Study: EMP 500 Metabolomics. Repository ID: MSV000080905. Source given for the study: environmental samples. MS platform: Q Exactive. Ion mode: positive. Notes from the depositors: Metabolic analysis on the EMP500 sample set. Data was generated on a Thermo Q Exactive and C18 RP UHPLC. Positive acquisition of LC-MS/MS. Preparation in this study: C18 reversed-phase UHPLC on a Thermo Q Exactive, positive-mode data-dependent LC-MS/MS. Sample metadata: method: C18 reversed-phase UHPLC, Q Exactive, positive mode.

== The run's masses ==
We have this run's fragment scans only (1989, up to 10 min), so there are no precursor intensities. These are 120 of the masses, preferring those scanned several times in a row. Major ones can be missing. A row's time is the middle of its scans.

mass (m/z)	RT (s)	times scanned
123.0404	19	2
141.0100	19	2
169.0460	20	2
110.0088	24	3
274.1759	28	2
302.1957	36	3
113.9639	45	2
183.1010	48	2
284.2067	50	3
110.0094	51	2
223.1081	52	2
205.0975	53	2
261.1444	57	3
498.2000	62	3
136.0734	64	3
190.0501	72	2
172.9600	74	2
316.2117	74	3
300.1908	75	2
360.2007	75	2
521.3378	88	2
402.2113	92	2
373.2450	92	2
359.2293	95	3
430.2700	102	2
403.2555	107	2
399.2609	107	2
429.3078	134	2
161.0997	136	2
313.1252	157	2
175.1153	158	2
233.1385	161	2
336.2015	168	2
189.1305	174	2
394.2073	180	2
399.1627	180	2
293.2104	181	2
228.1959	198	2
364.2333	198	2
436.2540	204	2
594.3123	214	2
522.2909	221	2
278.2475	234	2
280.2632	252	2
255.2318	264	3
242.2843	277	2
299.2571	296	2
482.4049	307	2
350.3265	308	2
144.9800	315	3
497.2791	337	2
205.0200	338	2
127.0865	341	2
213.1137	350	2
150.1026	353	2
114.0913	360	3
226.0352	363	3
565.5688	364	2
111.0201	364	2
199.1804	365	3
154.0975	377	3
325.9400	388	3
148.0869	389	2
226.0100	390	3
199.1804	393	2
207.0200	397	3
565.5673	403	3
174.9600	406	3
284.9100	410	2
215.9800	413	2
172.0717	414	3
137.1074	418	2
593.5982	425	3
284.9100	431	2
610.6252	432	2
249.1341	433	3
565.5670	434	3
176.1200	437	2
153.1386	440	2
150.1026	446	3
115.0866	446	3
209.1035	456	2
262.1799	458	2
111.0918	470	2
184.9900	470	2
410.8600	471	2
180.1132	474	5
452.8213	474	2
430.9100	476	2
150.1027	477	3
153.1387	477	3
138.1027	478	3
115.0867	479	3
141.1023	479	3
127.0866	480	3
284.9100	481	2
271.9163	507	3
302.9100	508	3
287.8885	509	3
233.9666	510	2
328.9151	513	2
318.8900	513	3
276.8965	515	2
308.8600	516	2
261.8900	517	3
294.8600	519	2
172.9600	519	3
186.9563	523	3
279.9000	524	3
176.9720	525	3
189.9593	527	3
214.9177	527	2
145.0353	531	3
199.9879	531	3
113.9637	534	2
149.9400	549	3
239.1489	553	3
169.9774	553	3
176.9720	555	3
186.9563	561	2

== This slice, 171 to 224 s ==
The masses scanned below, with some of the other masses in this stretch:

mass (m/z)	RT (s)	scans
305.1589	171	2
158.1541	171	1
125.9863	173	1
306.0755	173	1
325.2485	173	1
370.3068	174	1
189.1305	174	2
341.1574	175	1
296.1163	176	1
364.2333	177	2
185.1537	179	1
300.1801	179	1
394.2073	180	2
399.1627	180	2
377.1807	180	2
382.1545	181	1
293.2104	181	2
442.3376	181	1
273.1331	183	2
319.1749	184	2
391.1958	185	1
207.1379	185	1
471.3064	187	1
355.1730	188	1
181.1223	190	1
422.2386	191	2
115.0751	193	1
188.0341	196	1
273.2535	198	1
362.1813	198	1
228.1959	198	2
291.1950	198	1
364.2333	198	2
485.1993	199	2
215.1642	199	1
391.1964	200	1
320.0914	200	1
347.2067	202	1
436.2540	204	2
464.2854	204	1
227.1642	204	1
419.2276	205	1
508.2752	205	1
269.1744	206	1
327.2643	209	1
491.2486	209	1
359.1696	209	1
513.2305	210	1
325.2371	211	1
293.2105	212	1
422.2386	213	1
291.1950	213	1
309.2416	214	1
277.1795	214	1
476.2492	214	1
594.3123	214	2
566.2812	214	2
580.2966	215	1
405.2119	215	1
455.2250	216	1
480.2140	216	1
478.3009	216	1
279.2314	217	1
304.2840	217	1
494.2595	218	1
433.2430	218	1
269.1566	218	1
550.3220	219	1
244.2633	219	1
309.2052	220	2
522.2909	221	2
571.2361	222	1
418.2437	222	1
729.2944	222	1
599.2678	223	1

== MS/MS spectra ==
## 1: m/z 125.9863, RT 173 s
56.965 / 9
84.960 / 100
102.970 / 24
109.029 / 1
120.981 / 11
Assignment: Probably not a sample metabolite as such: calcium adduct ion, CaC3H4NO2+. Confidence 0.65.

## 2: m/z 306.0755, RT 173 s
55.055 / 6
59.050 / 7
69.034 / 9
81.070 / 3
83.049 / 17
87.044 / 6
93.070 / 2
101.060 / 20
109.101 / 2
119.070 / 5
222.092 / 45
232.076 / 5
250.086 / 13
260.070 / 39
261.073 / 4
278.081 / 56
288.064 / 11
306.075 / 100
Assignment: C18H12NO4+; most likely C18H11NO4 as [M+H]+. No structure assigned. Confidence 0.89.
Annotated peaks:
- 69.034 C4H5O+
- 222.092 C15H12NO+ (loss of C3O3)
- 232.076 C16H10NO+ (loss of C2H2O3)
- 250.086 C16H12NO2+ (loss of C2O2)
- 260.070 C17H10NO2+ (loss of CH2O2)
- 278.081 C17H12NO3+ (loss of CO)
- 288.064 C18H10NO3+ (loss of H2O)
- 306.075 C18H12NO4+ (precursor)

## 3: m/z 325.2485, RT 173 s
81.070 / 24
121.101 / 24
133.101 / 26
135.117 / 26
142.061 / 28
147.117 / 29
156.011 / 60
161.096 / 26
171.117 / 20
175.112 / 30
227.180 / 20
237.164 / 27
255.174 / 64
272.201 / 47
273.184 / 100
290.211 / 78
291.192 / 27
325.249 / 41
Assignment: Precursor loses H2O + NH3 to 290.211. Low-mass fragments fit 147.117 C11H15+, 135.117 C10H15+, 133.101 C10H13+, 121.101 C9H13+, 81.070 C6H9+. Candidate ion formulas, none certain: C18H33N2O3+ 0.30.

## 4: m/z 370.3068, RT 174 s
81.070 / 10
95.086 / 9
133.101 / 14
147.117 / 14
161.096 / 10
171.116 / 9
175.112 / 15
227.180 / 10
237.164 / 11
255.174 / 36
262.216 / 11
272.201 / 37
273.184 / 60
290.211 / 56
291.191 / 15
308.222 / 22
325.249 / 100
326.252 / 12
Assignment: Precursor loses C2H7N to 325.249. Low-mass fragments fit 147.117 C11H15+, 133.101 C10H13+, 95.086 C7H11+, 81.070 C6H9+.

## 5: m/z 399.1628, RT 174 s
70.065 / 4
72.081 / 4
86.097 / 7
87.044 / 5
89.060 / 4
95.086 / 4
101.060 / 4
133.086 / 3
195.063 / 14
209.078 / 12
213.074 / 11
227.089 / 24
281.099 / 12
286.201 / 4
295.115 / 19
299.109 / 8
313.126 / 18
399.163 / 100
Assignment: Low-mass fragments fit 95.086 C7H11+, 89.060 C4H9O2+, 87.044 C4H7O2+, 86.097 C5H12N+, 72.081 C4H10N+, 70.065 C4H8N+. Possible markers: 86.097 (leucine or isoleucine immonium), 70.065 (proline immonium).

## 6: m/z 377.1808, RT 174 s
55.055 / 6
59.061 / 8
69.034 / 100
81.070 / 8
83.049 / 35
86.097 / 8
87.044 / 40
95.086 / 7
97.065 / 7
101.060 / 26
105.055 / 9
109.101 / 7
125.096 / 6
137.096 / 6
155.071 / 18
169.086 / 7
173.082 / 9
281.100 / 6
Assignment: Candidate ion formulas, none certain: C17H29O9+ 0.75. If C17H29O9+: fragments: 281.100 C14H17O6+, 173.082 C8H13O4+, 169.086 C9H13O3+, 155.071 C8H11O3+, 137.096 C9H13O+, 125.096 C8H13O+, 109.101 C8H13+, 105.055 C4H9O3+, 101.060 C5H9O2+, 97.065 C6H9O+, 95.086 C7H11+, 87.044 C4H7O2+, 83.049 C5H7O+, 81.070 C6H9+, 69.034 C4H5O+, 55.055 C4H7+.

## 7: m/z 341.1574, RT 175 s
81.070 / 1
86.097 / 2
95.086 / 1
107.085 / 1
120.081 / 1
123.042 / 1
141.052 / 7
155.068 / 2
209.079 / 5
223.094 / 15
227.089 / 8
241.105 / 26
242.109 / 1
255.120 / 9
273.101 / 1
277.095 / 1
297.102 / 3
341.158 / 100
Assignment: C15H26NaO7+; most likely C15H26O7 as [M+Na]+. No structure assigned. Confidence 0.88.
Annotated peaks:
- 81.070 C6H9+
- 95.086 C7H11+
- 107.085 C8H11+
- 123.042 C5H8NaO2+
- 141.052 C5H10NaO3+
- 155.068 C6H12NaO3+
- 209.079 C9H14NaO4+
- 223.094 C10H16NaO4+
- 227.089 C9H16NaO5+
- 241.105 C10H18NaO5+
- 255.120 C11H20NaO5+ (loss of C4H6O2)
- 341.158 C15H26NaO7+ (precursor)

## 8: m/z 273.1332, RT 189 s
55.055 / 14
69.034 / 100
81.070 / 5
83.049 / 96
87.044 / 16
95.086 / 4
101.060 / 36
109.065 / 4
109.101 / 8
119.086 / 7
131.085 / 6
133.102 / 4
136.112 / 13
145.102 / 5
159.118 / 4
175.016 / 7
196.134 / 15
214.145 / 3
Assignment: C13H21O6+; most likely C13H20O6 as [M+H]+. No structure assigned. Confidence 0.72.
Possible structures for C13H20O6 [M+H]+ (probability):
- CC1CCC(=O)OC(C)CC(=O)OC(C)CC(=O)O1 (in silico) (0.15)
- CC1CC(=O)OC(CCCC2OC(=O)CC(C)O2)O1 (0.11)
- CCC1CC(=O)OC(C)CC(=O)OC(C)CC(=O)O1 (0.05)
- C=C(C)C(=O)OCC(CO)(CO)COC(=O)C(=C)C (0.04)
- none of these (0.65)
Annotated peaks:
- 55.055 C4H7+
- 69.034 C4H5O+
- 81.070 C6H9+
- 83.049 C5H7O+
- 87.044 C4H7O2+
- 101.060 C5H9O2+
- 109.101 C8H13+
- 119.086 C9H11+
- 131.085 C10H11+
- 145.102 C11H13+

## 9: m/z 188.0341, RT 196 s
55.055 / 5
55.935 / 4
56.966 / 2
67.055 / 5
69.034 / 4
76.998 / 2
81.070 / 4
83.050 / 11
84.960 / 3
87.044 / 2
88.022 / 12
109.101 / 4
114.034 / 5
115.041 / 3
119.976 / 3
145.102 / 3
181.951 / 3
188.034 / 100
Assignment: Precursor loses C2H2O3 to 114.034. Low-mass fragments fit 69.034 C4H5O+.

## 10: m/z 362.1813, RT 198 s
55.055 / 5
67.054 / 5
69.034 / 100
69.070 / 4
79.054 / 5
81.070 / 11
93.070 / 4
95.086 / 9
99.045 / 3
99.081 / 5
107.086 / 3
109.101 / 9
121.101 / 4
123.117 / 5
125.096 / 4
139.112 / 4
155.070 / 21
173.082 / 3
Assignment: C16H28NO8+; most likely C16H24O8 as [M+NH4]+. No structure assigned. This scan alone may not settle the call. Confidence 0.90.
Possible structures for C16H24O8 [M+NH4]+ (probability):
- CC1CC(=O)OC(C)CC(=O)OC(C)CC(=O)OC(C)CC(=O)O1 (0.39)
- none of these (0.61)
Annotated peaks:
- 55.055 C4H7+
- 67.054 C5H7+
- 69.034 C4H5O+
- 79.054 C6H7+
- 81.070 C6H9+
- 93.070 C7H9+
- 95.086 C7H11+
- 99.081 C6H11O+
- 109.101 C8H13+
- 123.117 C9H15+
- 155.070 C8H11O3+

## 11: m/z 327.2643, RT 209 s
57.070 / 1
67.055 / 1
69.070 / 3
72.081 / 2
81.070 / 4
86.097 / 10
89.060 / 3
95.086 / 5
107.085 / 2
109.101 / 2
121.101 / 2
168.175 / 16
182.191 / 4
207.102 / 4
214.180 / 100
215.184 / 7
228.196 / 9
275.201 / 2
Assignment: Best ion formula, uncertain: C18H35N2O3+. Confidence 0.83. Likely class: Carboxylic acids and derivatives.
Annotated peaks:
- 86.097 C5H12N+
- 95.086 C7H11+
- 168.175 C11H22N+
- 214.180 C12H24NO2+
- 228.196 C13H26NO2+ (loss of C5H9NO)

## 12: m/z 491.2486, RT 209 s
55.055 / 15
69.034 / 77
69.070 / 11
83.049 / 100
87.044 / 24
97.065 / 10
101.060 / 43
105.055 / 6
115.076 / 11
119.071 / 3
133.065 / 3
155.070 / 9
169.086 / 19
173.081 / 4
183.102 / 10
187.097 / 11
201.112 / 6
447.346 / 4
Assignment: C23H39O11+; most likely C23H38O11 as [M+H]+. No structure assigned. Confidence 0.89. Likely class: Carboxylic acids and derivatives.
Annotated peaks:
- 55.055 C4H7+
- 69.034 C4H5O+
- 69.070 C5H9+
- 83.049 C5H7O+
- 87.044 C4H7O2+
- 97.065 C6H9O+
- 101.060 C5H9O2+
- 105.055 C4H9O3+
- 115.076 C6H11O2+
- 155.070 C8H11O3+
- 169.086 C9H13O3+
- 183.102 C10H15O3+
- 187.097 C9H15O4+
- 201.112 C10H17O4+

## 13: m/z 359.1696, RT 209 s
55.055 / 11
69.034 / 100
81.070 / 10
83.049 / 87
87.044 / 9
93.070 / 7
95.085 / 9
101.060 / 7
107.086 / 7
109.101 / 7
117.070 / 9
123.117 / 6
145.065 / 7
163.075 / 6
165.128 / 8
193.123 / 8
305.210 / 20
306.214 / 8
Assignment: Best ion formula, uncertain: C17H27O8+. Confidence 0.59.
Annotated peaks:
- 55.055 C4H7+
- 69.034 C4H5O+
- 81.070 C6H9+
- 83.049 C5H7O+
- 87.044 C4H7O2+
- 93.070 C7H9+
- 95.085 C7H11+
- 101.060 C5H9O2+
- 107.086 C8H11+
- 109.101 C8H13+
- 117.070 C9H9+
- 123.117 C9H15+
- 145.065 C10H9O+
- 163.075 C10H11O2+
- 165.128 C11H17O+
- 193.123 C12H17O2+

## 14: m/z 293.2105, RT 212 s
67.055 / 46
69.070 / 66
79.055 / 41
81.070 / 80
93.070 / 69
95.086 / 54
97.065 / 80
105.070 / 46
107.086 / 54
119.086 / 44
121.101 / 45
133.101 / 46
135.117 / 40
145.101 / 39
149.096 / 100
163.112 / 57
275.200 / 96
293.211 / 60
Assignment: Ion formula C18H29O3+; adduct and structure open. Confidence 1.00. Likely class: Fatty Acyls.
Annotated peaks:
- 67.055 C5H7+
- 69.070 C5H9+
- 79.055 C6H7+
- 81.070 C6H9+
- 93.070 C7H9+
- 95.086 C7H11+
- 97.065 C6H9O+
- 105.070 C8H9+
- 107.086 C8H11+
- 119.086 C9H11+
- 121.101 C9H13+
- 133.101 C10H13+
- 135.117 C10H15+
- 145.101 C11H13+
- 149.096 C10H13O+
- 163.112 C11H15O+
- 275.200 C18H27O2+ (loss of H2O)
- 293.211 C18H29O3+ (precursor)

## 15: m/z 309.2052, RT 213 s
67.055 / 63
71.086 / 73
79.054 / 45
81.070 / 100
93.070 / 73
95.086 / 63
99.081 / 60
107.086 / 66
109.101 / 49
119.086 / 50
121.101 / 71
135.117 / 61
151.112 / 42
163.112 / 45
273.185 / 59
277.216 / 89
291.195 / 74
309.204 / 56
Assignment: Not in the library, but it fragments like FA 18:3;O offset by +13.9793 = +O -H2. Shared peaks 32, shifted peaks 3. Likely C18H28O4, observed as [M+H]+. Most simply CH2 oxidized to a carbonyl, position undetermined. The link is tentative.
Annotated peaks:
- 67.055 C5H7+
- 71.086 C5H11+
- 79.054 C6H7+
- 81.070 C6H9+
- 93.070 C7H9+
- 95.086 C7H11+
- 99.081 C6H11O+
- 107.086 C8H11+
- 109.101 C8H13+
- 119.086 C9H11+
- 121.101 C9H13+
- 135.117 C10H15+
- 151.112 C10H15O+
- 163.112 C11H15O+
- 291.195 C18H27O3+ (loss of H2O)
- 309.204 C18H29O4+ (precursor)

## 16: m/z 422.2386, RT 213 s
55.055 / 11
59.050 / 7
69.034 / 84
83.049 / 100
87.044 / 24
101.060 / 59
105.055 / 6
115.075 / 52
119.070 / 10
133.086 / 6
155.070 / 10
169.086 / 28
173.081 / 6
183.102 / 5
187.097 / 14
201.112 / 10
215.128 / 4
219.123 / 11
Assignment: C19H36NO9+; most likely C19H32O9 as [M+NH4]+. No structure assigned. Confidence 0.97. Likely class: Carboxylic acids and derivatives.
Annotated peaks:
- 55.055 C4H7+
- 59.050 C3H7O+
- 69.034 C4H5O+
- 83.049 C5H7O+
- 87.044 C4H7O2+
- 101.060 C5H9O2+
- 105.055 C4H9O3+
- 115.075 C6H11O2+
- 119.070 C5H11O3+
- 133.086 C6H13O3+
- 155.070 C8H11O3+
- 169.086 C9H13O3+
- 173.081 C8H13O4+
- 183.102 C10H15O3+
- 187.097 C9H15O4+
- 201.112 C10H17O4+
- 219.123 C10H19O5+

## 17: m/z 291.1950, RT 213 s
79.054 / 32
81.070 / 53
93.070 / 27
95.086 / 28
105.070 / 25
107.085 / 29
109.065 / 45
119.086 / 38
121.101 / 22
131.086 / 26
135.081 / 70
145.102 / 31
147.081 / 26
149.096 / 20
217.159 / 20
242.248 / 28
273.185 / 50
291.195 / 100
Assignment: Ion formula C18H27O3+; adduct and structure open. Confidence 1.00.
Annotated peaks:
- 79.054 C6H7+
- 81.070 C6H9+
- 93.070 C7H9+
- 95.086 C7H11+
- 105.070 C8H9+
- 107.085 C8H11+
- 109.065 C7H9O+
- 119.086 C9H11+
- 121.101 C9H13+
- 131.086 C10H11+
- 135.081 C9H11O+
- 145.102 C11H13+
- 147.081 C10H11O+
- 149.096 C10H13O+
- 217.159 C15H21O+ (loss of C3H6O2)
- 273.185 C18H25O2+ (loss of H2O)
- 291.195 C18H27O3+ (precursor)

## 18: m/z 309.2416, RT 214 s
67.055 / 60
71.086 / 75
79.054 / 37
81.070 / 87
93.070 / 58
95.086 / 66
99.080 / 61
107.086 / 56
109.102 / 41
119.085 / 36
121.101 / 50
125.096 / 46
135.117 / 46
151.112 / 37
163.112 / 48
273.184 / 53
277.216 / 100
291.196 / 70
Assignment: Level 3: related to FA 18:3;O, with +CH2 (+14.0157 Da). 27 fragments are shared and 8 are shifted. Likely C19H32O3, observed as [M+H]+. Most simply one more CH2 (methylated form or homolog), position undetermined. The formula is firmer than the structure.
Annotated peaks:
- 67.055 C5H7+
- 71.086 C5H11+
- 79.054 C6H7+
- 81.070 C6H9+
- 93.070 C7H9+
- 95.086 C7H11+
- 99.080 C6H11O+
- 107.086 C8H11+
- 109.102 C8H13+
- 119.085 C9H11+
- 121.101 C9H13+
- 125.096 C8H13O+
- 135.117 C10H15+
- 151.112 C10H15O+
- 163.112 C11H15O+
- 277.216 C18H29O2+ (loss of CH4O)

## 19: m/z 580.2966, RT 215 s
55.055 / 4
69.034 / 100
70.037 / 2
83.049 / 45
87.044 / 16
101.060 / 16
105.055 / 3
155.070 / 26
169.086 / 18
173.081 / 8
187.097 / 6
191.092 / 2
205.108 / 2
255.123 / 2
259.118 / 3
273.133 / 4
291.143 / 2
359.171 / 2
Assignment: C26H46NO13+; most likely C26H42O13 as [M+NH4]+. No structure assigned. Confidence 0.97.
Annotated peaks:
- 69.034 C4H5O+
- 83.049 C5H7O+
- 87.044 C4H7O2+
- 101.060 C5H9O2+
- 155.070 C8H11O3+
- 169.086 C9H13O3+
- 173.081 C8H13O4+
- 187.097 C9H15O4+
- 273.133 C13H21O6+

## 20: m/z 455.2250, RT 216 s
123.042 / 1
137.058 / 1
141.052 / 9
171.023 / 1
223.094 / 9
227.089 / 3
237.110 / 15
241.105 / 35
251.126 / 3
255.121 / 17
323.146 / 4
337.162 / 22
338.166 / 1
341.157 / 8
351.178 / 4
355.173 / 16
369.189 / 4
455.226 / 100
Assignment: C21H36NaO9+; most likely C21H36O9 as [M+Na]+. No structure assigned. Confidence 0.97.
Annotated peaks:
- 141.052 C5H10NaO3+
- 223.094 C10H16NaO4+
- 227.089 C9H16NaO5+
- 237.110 C11H18NaO4+
- 241.105 C10H18NaO5+
- 251.126 C12H20NaO4+
- 255.121 C11H20NaO5+
- 323.146 C15H24NaO6+
- 337.162 C16H26NaO6+
- 341.157 C15H26NaO7+
- 355.173 C16H28NaO7+
- 455.226 C21H36NaO9+ (precursor)

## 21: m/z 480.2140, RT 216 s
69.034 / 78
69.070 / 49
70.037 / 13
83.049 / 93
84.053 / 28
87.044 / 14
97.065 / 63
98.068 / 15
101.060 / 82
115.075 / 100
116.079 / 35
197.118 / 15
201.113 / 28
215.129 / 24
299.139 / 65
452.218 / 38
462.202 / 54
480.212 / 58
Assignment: C26H30N3O6+; most likely C26H29N3O6 as [M+H]+. No structure assigned. This scan alone may not settle the call. Confidence 0.74.
Possible structures for C26H29N3O6 [M+H]+ (probability):
- C=CC1=C(C)C(=Cc2[nH]c(Cc3[nH]c(C=O)c(C)c3CCC(=O)O)c(CCC(=O)O)c2C)NC1=O (0.08)
- C=CC1=C(C)C(=O)NC1=Cc1[nH]c(Cc2[nH]c(C=O)c(C)c2CCC(=O)O)c(CCC(=O)O)c1C (0.05)
- none of these (0.87)
Annotated peaks:
- 69.034 C4H5O+
- 69.070 C5H9+
- 83.049 C5H7O+
- 87.044 C4H7O2+
- 97.065 C6H9O+
- 101.060 C5H9O2+
- 115.075 C6H11O2+
- 197.118 C11H17O3+
- 201.113 C10H17O4+
- 215.129 C11H19O4+
- 299.139 C17H19N2O3+
- 452.218 C25H30N3O5+ (loss of CO)
- 462.202 C26H28N3O5+ (loss of H2O)
- 480.212 C26H30N3O6+ (precursor)

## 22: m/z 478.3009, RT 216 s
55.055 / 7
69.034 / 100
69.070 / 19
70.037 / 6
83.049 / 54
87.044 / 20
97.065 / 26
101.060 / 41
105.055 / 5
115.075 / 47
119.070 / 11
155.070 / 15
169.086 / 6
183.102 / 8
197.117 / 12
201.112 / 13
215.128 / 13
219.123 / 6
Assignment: C23H44NO9+; most likely C23H40O9 as [M+NH4]+. No structure assigned. Confidence 0.94.
Annotated peaks:
- 55.055 C4H7+
- 69.034 C4H5O+
- 69.070 C5H9+
- 83.049 C5H7O+
- 87.044 C4H7O2+
- 97.065 C6H9O+
- 101.060 C5H9O2+
- 105.055 C4H9O3+
- 115.075 C6H11O2+
- 119.070 C5H11O3+
- 155.070 C8H11O3+
- 169.086 C9H13O3+
- 183.102 C10H15O3+
- 197.117 C11H17O3+
- 201.112 C10H17O4+
- 215.128 C11H19O4+
- 219.123 C10H19O5+

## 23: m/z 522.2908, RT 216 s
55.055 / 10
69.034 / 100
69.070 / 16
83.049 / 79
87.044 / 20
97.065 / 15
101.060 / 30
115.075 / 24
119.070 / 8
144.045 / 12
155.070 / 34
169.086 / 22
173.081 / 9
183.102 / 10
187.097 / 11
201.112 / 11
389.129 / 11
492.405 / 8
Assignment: C24H44NO11+; most likely C24H40O11 as [M+NH4]+. No structure assigned. Confidence 0.92. Likely class: Carboxylic acids and derivatives.
Annotated peaks:
- 55.055 C4H7+
- 69.034 C4H5O+
- 69.070 C5H9+
- 83.049 C5H7O+
- 87.044 C4H7O2+
- 97.065 C6H9O+
- 101.060 C5H9O2+
- 115.075 C6H11O2+
- 119.070 C5H11O3+
- 155.070 C8H11O3+
- 169.086 C9H13O3+
- 173.081 C8H13O4+
- 183.102 C10H15O3+
- 187.097 C9H15O4+
- 201.112 C10H17O4+

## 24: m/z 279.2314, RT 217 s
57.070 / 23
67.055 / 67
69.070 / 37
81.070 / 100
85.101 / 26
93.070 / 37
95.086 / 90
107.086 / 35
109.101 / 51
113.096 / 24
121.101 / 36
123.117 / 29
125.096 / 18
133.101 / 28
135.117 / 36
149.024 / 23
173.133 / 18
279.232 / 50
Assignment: Ion formula C18H31O2+; adduct and structure open. Confidence 1.00. Likely class: Fatty Acyls.
Annotated peaks:
- 57.070 C4H9+
- 67.055 C5H7+
- 69.070 C5H9+
- 81.070 C6H9+
- 85.101 C6H13+
- 93.070 C7H9+
- 95.086 C7H11+
- 107.086 C8H11+
- 109.101 C8H13+
- 113.096 C7H13O+
- 121.101 C9H13+
- 123.117 C9H15+
- 125.096 C8H13O+
- 133.101 C10H13+
- 135.117 C10H15+
- 279.232 C18H31O2+ (precursor)

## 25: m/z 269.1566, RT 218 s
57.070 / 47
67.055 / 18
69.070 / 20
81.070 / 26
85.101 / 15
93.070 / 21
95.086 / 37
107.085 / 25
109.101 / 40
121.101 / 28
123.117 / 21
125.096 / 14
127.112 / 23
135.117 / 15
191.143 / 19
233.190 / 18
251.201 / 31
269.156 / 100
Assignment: Best ion formula, uncertain: C15H25O2S+. Confidence 0.58.
Possible structures for C15H24O2S [M+H]+ (probability):
- CC(C)=CCCC(C)=CCC1C(C)=CCS1(=O)=O (0.21)
- CC(C)=CCCC(C)=CCC1C(C)C=CS1(=O)=O (0.08)
- CC(C)=CCCC(C)=CCCC1=CCS(=O)(=O)C1 (0.05)
- none of these (0.66)
Annotated peaks:
- 57.070 C4H9+
- 67.055 C5H7+
- 69.070 C5H9+
- 81.070 C6H9+
- 85.101 C6H13+
- 93.070 C7H9+
- 95.086 C7H11+
- 107.085 C8H11+
- 109.101 C8H13+
- 121.101 C9H13+
- 123.117 C9H15+
- 125.096 C8H13O+
- 127.112 C8H15O+
- 135.117 C10H15+
- 191.143 C13H19O+ (loss of C2H6OS)
- 269.156 C15H25O2S+ (precursor)

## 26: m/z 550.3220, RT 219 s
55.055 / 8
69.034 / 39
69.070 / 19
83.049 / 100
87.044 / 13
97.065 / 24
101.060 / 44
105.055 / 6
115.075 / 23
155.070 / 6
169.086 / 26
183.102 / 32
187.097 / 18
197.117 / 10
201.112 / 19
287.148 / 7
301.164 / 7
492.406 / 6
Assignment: C26H48NO11+; most likely C26H44O11 as [M+NH4]+. No structure assigned. Confidence 0.95. Likely class: Carboxylic acids and derivatives.
Annotated peaks:
- 55.055 C4H7+
- 69.034 C4H5O+
- 69.070 C5H9+
- 83.049 C5H7O+
- 87.044 C4H7O2+
- 97.065 C6H9O+
- 101.060 C5H9O2+
- 105.055 C4H9O3+
- 115.075 C6H11O2+
- 155.070 C8H11O3+
- 169.086 C9H13O3+
- 183.102 C10H15O3+
- 187.097 C9H15O4+
- 197.117 C11H17O3+
- 201.112 C10H17O4+
- 287.148 C14H23O6+
- 301.164 C15H25O6+

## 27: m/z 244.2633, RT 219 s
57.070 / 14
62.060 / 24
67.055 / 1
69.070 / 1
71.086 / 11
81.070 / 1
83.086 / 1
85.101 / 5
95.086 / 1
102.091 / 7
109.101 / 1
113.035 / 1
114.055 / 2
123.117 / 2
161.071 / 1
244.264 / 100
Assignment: C15H34NO+; most likely C15H33NO as [M+H]+. No structure assigned. Confidence 0.96.
Possible structures for C15H33NO [M+H]+ (probability):
- 2-(tridecan-2-ylamino)ethanol, CCCCCCCCCCCC(C)NCCO (0.15)
- none of these (0.85)
Annotated peaks:
- 57.070 C4H9+
- 62.060 C2H8NO+
- 69.070 C5H9+
- 71.086 C5H11+
- 85.101 C6H13+
- 95.086 C7H11+
- 102.091 C5H12NO+
- 123.117 C9H15+
- 244.264 C15H34NO+ (precursor)

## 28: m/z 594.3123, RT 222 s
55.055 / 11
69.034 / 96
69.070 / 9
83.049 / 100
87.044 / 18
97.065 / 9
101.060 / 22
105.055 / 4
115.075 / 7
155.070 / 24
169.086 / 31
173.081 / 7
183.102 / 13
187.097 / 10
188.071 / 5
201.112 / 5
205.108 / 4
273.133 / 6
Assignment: C27H48NO13+; most likely C27H44O13 as [M+NH4]+. No structure assigned. Confidence 0.98. Likely class: Carboxylic acids and derivatives.
Annotated peaks:
- 55.055 C4H7+
- 69.034 C4H5O+
- 69.070 C5H9+
- 83.049 C5H7O+
- 87.044 C4H7O2+
- 97.065 C6H9O+
- 101.060 C5H9O2+
- 105.055 C4H9O3+
- 115.075 C6H11O2+
- 155.070 C8H11O3+
- 169.086 C9H13O3+
- 173.081 C8H13O4+
- 183.102 C10H15O3+
- 187.097 C9H15O4+
- 188.071 C11H10NO2+
- 201.112 C10H17O4+
- 273.133 C13H21O6+

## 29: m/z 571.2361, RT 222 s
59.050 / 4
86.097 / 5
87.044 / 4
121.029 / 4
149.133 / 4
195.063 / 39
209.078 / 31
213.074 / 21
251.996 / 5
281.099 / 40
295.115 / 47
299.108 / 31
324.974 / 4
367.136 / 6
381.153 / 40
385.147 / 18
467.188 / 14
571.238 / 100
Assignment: Low-mass fragments fit 149.133 C11H17+, 87.044 C4H7O2+, 86.097 C5H12N+, 59.050 C3H7O+.

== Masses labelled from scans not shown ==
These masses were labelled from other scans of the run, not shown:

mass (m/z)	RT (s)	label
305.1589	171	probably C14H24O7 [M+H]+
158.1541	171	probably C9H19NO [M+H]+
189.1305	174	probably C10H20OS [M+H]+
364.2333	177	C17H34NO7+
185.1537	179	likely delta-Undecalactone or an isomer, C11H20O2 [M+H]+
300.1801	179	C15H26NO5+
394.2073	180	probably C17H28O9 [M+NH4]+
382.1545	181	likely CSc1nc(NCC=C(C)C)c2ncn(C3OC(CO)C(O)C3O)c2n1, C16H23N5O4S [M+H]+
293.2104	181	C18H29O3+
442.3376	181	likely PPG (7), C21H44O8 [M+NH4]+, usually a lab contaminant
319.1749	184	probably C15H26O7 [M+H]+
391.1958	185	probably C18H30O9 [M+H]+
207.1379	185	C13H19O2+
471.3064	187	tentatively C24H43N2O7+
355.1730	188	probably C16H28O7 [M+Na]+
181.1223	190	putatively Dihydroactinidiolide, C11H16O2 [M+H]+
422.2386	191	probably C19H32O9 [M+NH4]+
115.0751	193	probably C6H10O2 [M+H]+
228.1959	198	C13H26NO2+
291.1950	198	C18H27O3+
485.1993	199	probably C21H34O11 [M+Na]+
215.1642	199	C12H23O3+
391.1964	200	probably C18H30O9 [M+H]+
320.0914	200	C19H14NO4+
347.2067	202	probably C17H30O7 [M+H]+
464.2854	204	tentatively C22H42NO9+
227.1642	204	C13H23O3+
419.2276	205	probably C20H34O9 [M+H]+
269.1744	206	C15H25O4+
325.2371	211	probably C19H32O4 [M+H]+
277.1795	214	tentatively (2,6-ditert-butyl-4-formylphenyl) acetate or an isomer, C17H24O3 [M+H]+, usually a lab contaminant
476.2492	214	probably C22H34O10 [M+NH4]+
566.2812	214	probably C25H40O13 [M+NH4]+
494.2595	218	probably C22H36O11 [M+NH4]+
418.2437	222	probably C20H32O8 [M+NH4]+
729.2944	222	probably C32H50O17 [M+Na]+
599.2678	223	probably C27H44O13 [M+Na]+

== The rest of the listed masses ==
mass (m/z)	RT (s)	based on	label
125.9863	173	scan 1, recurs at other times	probably a calcium adduct ion (perhaps background, or a peak's tail)
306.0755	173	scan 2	probably C18H11NO4 [M+H]+
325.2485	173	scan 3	unlabelled
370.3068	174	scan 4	unlabelled
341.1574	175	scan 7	probably C15H26O7 [M+Na]+
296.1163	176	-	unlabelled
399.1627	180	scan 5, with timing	probably [M+Na]+ of the molecule that gives 394.2073 (C17H28O9)
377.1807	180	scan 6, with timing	probably [M+H]+ of the molecule that gives 394.2073 (C17H28O9)
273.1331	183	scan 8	probably C13H20O6 [M+H]+
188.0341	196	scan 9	unlabelled
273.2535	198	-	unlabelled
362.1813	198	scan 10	probably C16H24O8 [M+NH4]+
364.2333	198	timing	probably [M+NH4]+ of the molecule that gives 347.2067 (C17H30O7)
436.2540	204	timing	probably [M+NH4]+ of the molecule that gives 419.2276 (C20H34O9)
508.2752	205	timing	probably [M+NH4]+ of the molecule that gives 491.2486 (C23H38O11)
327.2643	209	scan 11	tentatively C18H35N2O3+
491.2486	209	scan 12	probably C23H38O11 [M+H]+
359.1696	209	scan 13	tentatively C17H27O8+
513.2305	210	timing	probably [M+Na]+ of the molecule that gives 491.2486 (C23H38O11)
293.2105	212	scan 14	C18H29O3+
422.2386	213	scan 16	probably C19H32O9 [M+NH4]+
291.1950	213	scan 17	C18H27O3+
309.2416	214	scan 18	probably C19H32O3 [M+H]+
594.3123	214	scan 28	probably C27H44O13 [M+NH4]+
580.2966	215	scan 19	probably C26H42O13 [M+NH4]+
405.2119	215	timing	probably [M+H]+ of the molecule that gives 422.2386 (C19H32O9)
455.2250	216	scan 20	probably C21H36O9 [M+Na]+
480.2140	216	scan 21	probably C26H29N3O6 [M+H]+
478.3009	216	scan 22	probably C23H40O9 [M+NH4]+
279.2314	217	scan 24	C18H31O2+
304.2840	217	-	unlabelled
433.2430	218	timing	probably [M+H]+ of the molecule that gives 455.2250 (C21H36O9)
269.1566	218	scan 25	tentatively C15H25O2S+
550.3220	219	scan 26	probably C26H44O11 [M+NH4]+
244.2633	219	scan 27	probably C15H33NO [M+H]+
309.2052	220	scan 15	probably C18H28O4 [M+H]+
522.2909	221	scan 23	probably C24H40O11 [M+NH4]+
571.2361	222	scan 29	unlabelled

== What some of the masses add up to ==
- At 180 s, 3 masses probably come from one molecule, C17H28O9: 394.2073 [M+NH4]+, 377.1807 [M+H]+ and 399.1627 [M+Na]+.
- At 202 s, 2 masses probably come from one molecule, C17H30O7: 347.2067 [M+H]+ and 364.2333 [M+NH4]+.
- At 205 s, 2 masses probably come from one molecule, C20H34O9: 419.2276 [M+H]+ and 436.2540 [M+NH4]+.
- At 209 s, 3 masses probably come from one molecule, C23H38O11: 491.2486 [M+H]+, 513.2305 [M+Na]+ and 508.2752 [M+NH4]+.
- At 213 s, 2 masses probably come from one molecule, C19H32O9: 422.2386 [M+NH4]+ and 405.2119 [M+H]+.
- At 216 s, 2 masses probably come from one molecule, C21H36O9: 455.2250 [M+Na]+ and 433.2430 [M+H]+.